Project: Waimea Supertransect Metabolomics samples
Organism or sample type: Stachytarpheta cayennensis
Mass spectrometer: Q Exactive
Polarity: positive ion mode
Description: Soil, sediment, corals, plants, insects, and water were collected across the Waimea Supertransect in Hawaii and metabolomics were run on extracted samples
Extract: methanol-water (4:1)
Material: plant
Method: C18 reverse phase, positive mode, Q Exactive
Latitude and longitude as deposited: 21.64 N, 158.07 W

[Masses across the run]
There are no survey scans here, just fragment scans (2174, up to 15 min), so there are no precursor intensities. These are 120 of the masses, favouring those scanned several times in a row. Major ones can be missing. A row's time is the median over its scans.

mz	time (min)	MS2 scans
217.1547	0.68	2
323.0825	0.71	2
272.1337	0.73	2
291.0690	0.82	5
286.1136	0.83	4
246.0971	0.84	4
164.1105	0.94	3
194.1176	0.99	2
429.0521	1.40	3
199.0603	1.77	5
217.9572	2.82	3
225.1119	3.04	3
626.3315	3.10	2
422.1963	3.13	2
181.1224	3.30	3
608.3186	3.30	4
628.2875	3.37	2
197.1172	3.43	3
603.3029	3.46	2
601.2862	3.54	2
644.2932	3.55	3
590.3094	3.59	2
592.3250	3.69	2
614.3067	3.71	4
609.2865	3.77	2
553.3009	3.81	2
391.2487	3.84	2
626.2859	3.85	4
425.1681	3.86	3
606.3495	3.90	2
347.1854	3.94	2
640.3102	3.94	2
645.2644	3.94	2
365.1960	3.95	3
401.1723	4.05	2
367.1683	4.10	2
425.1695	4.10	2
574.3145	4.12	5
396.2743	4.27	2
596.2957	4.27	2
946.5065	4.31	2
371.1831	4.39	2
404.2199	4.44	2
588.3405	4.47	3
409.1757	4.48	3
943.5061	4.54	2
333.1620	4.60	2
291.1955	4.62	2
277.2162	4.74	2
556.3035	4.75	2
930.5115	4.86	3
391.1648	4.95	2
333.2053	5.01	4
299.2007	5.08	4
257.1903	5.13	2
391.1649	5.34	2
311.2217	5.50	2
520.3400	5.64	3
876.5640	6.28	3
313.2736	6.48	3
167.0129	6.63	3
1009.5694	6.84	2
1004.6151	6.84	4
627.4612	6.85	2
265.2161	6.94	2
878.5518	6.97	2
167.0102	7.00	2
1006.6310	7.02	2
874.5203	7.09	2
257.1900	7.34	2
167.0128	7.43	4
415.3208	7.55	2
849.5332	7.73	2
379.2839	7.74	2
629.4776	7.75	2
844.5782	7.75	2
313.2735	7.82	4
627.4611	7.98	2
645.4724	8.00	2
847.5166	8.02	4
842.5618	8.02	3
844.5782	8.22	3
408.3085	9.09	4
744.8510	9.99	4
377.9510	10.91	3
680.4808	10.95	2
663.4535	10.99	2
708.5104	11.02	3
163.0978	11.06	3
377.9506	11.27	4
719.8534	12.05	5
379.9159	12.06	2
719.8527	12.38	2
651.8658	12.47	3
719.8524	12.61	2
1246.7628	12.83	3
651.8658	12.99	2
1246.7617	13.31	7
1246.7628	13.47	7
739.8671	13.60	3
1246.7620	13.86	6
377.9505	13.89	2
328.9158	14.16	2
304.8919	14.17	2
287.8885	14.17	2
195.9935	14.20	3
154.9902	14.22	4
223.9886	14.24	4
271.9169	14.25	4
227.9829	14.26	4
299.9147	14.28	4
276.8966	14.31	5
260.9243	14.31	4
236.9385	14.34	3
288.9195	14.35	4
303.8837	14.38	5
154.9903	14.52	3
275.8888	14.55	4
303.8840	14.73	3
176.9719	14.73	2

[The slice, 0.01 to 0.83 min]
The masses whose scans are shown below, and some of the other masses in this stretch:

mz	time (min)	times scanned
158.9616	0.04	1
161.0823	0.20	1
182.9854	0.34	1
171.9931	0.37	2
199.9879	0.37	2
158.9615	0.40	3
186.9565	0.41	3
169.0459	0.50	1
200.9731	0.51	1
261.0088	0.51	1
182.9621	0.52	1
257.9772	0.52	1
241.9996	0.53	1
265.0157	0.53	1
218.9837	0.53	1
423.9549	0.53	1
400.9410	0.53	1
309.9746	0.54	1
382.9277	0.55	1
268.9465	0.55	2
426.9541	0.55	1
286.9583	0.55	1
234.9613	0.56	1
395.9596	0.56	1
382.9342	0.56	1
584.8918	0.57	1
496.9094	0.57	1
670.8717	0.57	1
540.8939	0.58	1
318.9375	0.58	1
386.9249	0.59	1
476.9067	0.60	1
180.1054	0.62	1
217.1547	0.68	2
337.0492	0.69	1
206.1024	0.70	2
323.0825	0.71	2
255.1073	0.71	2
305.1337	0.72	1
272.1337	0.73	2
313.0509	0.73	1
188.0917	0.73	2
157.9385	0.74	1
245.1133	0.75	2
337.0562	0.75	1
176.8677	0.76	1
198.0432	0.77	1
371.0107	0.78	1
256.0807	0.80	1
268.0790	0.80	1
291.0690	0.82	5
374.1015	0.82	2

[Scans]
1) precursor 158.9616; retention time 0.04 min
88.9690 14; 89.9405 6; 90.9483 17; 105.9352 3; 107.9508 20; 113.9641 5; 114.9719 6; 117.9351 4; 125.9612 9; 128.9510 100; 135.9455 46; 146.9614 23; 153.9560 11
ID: Reads as salt cluster ion.

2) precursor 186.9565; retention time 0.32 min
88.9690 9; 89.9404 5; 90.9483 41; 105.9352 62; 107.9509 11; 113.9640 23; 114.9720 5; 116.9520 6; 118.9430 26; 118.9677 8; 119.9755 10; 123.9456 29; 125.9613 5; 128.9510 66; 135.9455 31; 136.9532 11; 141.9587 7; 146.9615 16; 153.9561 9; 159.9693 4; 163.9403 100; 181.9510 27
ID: Reads as inorganic or metal-containing ion.

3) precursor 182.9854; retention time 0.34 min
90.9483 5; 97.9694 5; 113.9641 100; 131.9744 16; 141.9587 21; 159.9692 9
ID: Reads as inorganic or metal-containing ion.

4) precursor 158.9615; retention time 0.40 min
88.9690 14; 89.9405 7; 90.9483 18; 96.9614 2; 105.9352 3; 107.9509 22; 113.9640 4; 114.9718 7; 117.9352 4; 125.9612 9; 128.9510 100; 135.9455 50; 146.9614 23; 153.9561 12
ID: Reads as salt cluster ion.

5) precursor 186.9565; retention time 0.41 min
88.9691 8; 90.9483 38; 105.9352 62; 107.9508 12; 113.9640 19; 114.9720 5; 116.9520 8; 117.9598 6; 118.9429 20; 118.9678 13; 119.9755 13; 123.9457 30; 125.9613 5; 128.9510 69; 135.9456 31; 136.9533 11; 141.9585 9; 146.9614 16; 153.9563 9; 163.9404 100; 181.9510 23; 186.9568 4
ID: Reads as inorganic or metal-containing ion.

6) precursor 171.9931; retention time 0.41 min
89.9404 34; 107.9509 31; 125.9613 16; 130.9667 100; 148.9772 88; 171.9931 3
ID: Reads as inorganic or metal-containing ion.

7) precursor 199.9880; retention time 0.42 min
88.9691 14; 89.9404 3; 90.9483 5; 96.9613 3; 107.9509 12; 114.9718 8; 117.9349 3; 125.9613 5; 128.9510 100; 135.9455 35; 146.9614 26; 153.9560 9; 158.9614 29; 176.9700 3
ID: Reads as inorganic or metal-containing ion.

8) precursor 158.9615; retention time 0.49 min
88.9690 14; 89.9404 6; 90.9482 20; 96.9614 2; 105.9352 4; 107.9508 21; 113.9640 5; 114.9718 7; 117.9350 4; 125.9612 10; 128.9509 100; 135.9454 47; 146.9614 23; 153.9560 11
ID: Reads as salt cluster ion.

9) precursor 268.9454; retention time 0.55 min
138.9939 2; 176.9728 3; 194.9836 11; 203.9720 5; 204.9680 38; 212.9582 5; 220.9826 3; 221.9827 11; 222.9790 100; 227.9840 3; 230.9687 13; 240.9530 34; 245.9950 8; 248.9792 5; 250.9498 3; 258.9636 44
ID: Reads as inorganic or metal-containing ion.

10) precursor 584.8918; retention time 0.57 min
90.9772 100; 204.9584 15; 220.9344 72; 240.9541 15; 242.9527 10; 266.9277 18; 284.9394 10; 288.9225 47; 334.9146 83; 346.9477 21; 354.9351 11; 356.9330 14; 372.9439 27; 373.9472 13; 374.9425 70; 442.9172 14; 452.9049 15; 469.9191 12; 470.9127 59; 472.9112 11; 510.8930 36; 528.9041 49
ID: Reads as inorganic or metal-containing ion.

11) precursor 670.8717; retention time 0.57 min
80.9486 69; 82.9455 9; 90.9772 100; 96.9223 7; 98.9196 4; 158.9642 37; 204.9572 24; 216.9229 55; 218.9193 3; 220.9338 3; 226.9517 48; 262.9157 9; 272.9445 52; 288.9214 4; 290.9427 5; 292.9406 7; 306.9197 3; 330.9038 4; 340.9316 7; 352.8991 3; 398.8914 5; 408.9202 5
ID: Reads as inorganic or metal-containing ion.

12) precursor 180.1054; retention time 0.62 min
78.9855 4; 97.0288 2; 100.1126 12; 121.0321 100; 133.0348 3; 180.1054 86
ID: Likely formula C7H17NO2S ([M+H]+, ion C7H18NO2S+).
Peak formulas, by exact mass:
180.1054: C7H18NO2S+ precursor
121.0321: C4H9O2S+
100.1126: C6H14N+

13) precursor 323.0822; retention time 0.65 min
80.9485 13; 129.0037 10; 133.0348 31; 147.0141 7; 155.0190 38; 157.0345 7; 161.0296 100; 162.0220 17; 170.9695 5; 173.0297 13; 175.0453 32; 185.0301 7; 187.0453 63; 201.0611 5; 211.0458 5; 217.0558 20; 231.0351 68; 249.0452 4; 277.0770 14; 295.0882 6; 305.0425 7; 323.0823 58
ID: Losses from the precursor: CH2O2 to 277.0770, C6H10O5 to 161.0296.

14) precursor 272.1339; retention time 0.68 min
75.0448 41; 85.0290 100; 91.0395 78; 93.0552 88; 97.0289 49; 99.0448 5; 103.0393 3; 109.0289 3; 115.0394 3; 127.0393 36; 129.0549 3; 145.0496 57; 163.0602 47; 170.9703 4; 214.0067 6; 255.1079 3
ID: [M+NH4]+ of C9H18O8; a weak lead is 2-(alpha-galactosyl)glycerol, OCC(CO)OC1OC(CO)C(O)C(O)C1O or something close to it. Class: Glycerolipids.
Peak formulas, by exact mass:
163.0602: C6H11O5+
145.0496: C6H9O4+
127.0393: C6H7O3+
99.0448: C5H7O2+
97.0289: C5H5O2+
93.0552: C3H9O3+
91.0395: C3H7O3+
85.0290: C4H5O2+
75.0448: C3H7O2+

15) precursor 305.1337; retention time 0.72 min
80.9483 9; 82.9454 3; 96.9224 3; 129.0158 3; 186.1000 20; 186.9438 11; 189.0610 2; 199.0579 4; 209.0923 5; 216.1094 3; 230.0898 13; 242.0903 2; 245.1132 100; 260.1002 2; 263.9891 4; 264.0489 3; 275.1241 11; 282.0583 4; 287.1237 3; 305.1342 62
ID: Losses from the precursor: CH2O to 275.1241, C2H4O2 to 245.1132. Tentative formulas, best first: C12H21N2O7+ 0.39.

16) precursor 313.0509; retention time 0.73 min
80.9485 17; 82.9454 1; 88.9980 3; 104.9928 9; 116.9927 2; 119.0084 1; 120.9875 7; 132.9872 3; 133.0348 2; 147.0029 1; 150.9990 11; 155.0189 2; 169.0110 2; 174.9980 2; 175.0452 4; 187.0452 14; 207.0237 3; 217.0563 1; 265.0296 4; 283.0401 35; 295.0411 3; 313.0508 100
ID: Losses from the precursor: CH2O to 283.0401, C6H10O5 to 150.9990.

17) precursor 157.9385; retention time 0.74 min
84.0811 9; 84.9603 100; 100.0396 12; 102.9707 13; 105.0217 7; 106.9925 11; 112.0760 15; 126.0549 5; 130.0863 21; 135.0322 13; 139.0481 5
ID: Reads as inorganic or metal-containing ion. This scan alone may not settle the call.

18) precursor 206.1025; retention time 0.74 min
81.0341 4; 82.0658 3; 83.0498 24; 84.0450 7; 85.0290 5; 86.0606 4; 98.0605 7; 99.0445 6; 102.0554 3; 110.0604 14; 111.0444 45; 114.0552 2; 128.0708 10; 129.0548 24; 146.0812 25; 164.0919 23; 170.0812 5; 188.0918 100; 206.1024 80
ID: Ion formula C8H16NO5+; adduct and structure open. Class: Organooxygen compounds.
Peak formulas, by exact mass:
206.1024: C8H16NO5+ precursor
188.0918: C8H14NO4+
170.0812: C8H12NO3+
164.0919: C6H14NO4+
146.0812: C6H12NO3+
129.0548: C6H9O3+
128.0708: C6H10NO2+
111.0444: C6H7O2+
110.0604: C6H8NO+
99.0445: C5H7O2+
98.0605: C5H8NO+
85.0290: C4H5O2+
84.0450: C4H6NO+
83.0498: C5H7O+
81.0341: C5H5O+

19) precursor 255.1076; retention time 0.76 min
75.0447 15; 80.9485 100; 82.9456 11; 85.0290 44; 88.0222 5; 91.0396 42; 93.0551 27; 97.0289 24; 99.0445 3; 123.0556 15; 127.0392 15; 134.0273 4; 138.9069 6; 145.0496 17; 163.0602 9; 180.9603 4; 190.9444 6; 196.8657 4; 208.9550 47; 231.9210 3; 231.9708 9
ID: Elutes with scan 14, and together they fit one molecule, C9H18O8, as [M+NH4]+ there and [M+H]+ here. So this ion is probably C9H19O8+.
Ranked candidates for C9H18O8 [M+H]+:
OCC(O)COC1OC(CO)C(O)C(O)C1O 0.47
2-(alpha-galactosyl)glycerol, OCC(CO)OC1OC(CO)C(O)C(O)C1O 0.29
OCC(CO)OC1(O)COC(CO)C(O)C1O 0.04
not listed 0.20
Peak formulas, by exact mass:
163.0602: C6H11O5+
145.0496: C6H9O4+
127.0392: C6H7O3+
97.0289: C5H5O2+
93.0551: C3H9O3+
91.0396: C3H7O3+
85.0290: C4H5O2+
75.0447: C3H7O2+

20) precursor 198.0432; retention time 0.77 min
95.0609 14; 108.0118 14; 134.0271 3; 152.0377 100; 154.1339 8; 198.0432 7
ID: Likely formula C5H11NO5S ([M+H]+, ion C5H12NO5S+). Class: Carboxylic acids and derivatives.
Ranked candidates for C5H11NO5S [M+H]+:
Tauropine, CC(NCCS(=O)(=O)O)C(=O)O 0.49
not listed 0.51
Peak formulas, by exact mass:
198.0432: C5H12NO5S+ precursor
152.0377: C4H10NO3S+
108.0118: C2H6NO2S+

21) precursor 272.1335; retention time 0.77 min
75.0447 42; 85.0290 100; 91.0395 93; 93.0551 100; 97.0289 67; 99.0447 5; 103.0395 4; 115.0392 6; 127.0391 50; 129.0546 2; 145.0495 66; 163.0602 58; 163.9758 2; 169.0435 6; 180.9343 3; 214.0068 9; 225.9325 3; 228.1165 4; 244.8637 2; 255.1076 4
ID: [M+NH4]+ of C9H18O8; a weak lead is 2-(alpha-galactosyl)glycerol, OCC(CO)OC1OC(CO)C(O)C(O)C1O or something close to it. Class: Glycerolipids.
Peak formulas, by exact mass:
163.0602: C6H11O5+
145.0495: C6H9O4+
127.0391: C6H7O3+
115.0392: C5H7O3+
103.0395: C4H7O3+
99.0447: C5H7O2+
97.0289: C5H5O2+
93.0551: C3H9O3+
91.0395: C3H7O3+
85.0290: C4H5O2+
75.0447: C3H7O2+

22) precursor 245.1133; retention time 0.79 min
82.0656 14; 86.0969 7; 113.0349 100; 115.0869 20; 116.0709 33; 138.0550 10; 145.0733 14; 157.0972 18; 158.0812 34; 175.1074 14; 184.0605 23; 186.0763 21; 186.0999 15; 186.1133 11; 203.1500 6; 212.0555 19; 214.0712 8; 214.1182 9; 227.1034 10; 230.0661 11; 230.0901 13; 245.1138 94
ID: Likely formula C10H16N2O5 ([M+H]+, ion C10H17N2O5+).
Ranked candidates for C10H16N2O5 [M+H]+:
Prolylglutamic acid, O=C(O)CCC(NC(=O)C1CCCN1)C(=O)O 0.07
gamma-Glutamylproline, NC(CCC(=O)N1CCCC1C(=O)O)C(=O)O 0.05
not listed 0.88
Peak formulas, by exact mass:
245.1138: C10H17N2O5+ precursor
230.0901: C9H14N2O5+•
227.1034: C10H15N2O4+
214.0712: C9H12NO5+
186.1133: C9H16NO3+
186.0763: C8H12NO4+
184.0605: C8H10NO4+
175.1074: C7H15N2O3+
158.0812: C7H12NO3+
157.0972: C7H13N2O2+
138.0550: C7H8NO2+
116.0709: C5H10NO2+
115.0869: C5H11N2O+
113.0349: C4H5N2O2+
86.0969: C5H12N+
82.0656: C5H8N+

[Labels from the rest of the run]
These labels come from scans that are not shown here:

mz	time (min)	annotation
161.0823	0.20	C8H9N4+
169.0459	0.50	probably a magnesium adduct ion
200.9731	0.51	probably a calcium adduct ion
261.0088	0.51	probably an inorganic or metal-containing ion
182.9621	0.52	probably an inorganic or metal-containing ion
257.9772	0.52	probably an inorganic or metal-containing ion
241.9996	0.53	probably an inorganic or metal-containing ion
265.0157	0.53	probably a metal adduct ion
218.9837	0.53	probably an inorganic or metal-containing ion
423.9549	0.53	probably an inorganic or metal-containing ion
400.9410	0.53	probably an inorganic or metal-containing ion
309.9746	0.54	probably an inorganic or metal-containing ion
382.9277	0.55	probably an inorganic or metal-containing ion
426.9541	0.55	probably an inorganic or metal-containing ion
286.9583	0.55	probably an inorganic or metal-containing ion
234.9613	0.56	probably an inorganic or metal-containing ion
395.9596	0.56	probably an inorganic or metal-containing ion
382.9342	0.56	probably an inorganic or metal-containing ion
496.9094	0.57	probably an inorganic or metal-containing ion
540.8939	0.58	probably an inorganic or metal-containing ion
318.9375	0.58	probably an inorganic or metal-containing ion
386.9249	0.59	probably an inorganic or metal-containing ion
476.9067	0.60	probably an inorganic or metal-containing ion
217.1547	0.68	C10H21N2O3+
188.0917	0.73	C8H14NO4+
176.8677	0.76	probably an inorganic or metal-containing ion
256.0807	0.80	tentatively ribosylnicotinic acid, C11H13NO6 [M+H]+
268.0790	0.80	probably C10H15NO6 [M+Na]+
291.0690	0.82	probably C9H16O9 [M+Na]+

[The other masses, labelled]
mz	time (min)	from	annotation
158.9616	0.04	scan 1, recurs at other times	probably a salt cluster ion (perhaps background, or a peak's tail)
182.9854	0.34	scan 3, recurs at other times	probably an inorganic or metal-containing ion (perhaps background, or a peak's tail)
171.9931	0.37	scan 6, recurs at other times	probably an inorganic or metal-containing ion (perhaps background, or a peak's tail)
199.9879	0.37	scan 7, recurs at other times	probably an inorganic or metal-containing ion (perhaps background, or a peak's tail)
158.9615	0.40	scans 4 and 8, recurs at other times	probably a salt cluster ion (perhaps background, or a peak's tail)
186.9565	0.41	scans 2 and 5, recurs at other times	probably an inorganic or metal-containing ion (perhaps background, or a peak's tail)
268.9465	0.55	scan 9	probably an inorganic or metal-containing ion
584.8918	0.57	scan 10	probably an inorganic or metal-containing ion
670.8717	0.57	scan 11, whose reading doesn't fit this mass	not assigned
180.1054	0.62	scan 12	probably C7H17NO2S [M+H]+
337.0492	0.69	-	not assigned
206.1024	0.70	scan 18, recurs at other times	C8H16NO5+ (perhaps background, or a peak's tail)
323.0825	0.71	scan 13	not assigned
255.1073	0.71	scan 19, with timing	probably [M+H]+ of the molecule that gives 272.1337 (tentatively 2-(alpha-galactosyl)glycerol or an isomer)
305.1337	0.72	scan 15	not assigned
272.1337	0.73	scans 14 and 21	tentatively 2-(alpha-galactosyl)glycerol or an isomer, C9H18O8 [M+NH4]+
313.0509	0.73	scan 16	not assigned
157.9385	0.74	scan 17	probably an inorganic or metal-containing ion
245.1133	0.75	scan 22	probably C10H16N2O5 [M+H]+
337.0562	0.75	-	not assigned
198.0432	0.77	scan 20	probably C5H11NO5S [M+H]+
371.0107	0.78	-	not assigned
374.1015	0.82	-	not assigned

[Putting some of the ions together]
- At 0.73 min, 2 masses probably come from one molecule, tentatively 2-(alpha-galactosyl)glycerol or an isomer (C9H18O8): 272.1337 [M+NH4]+ and 255.1073 [M+H]+.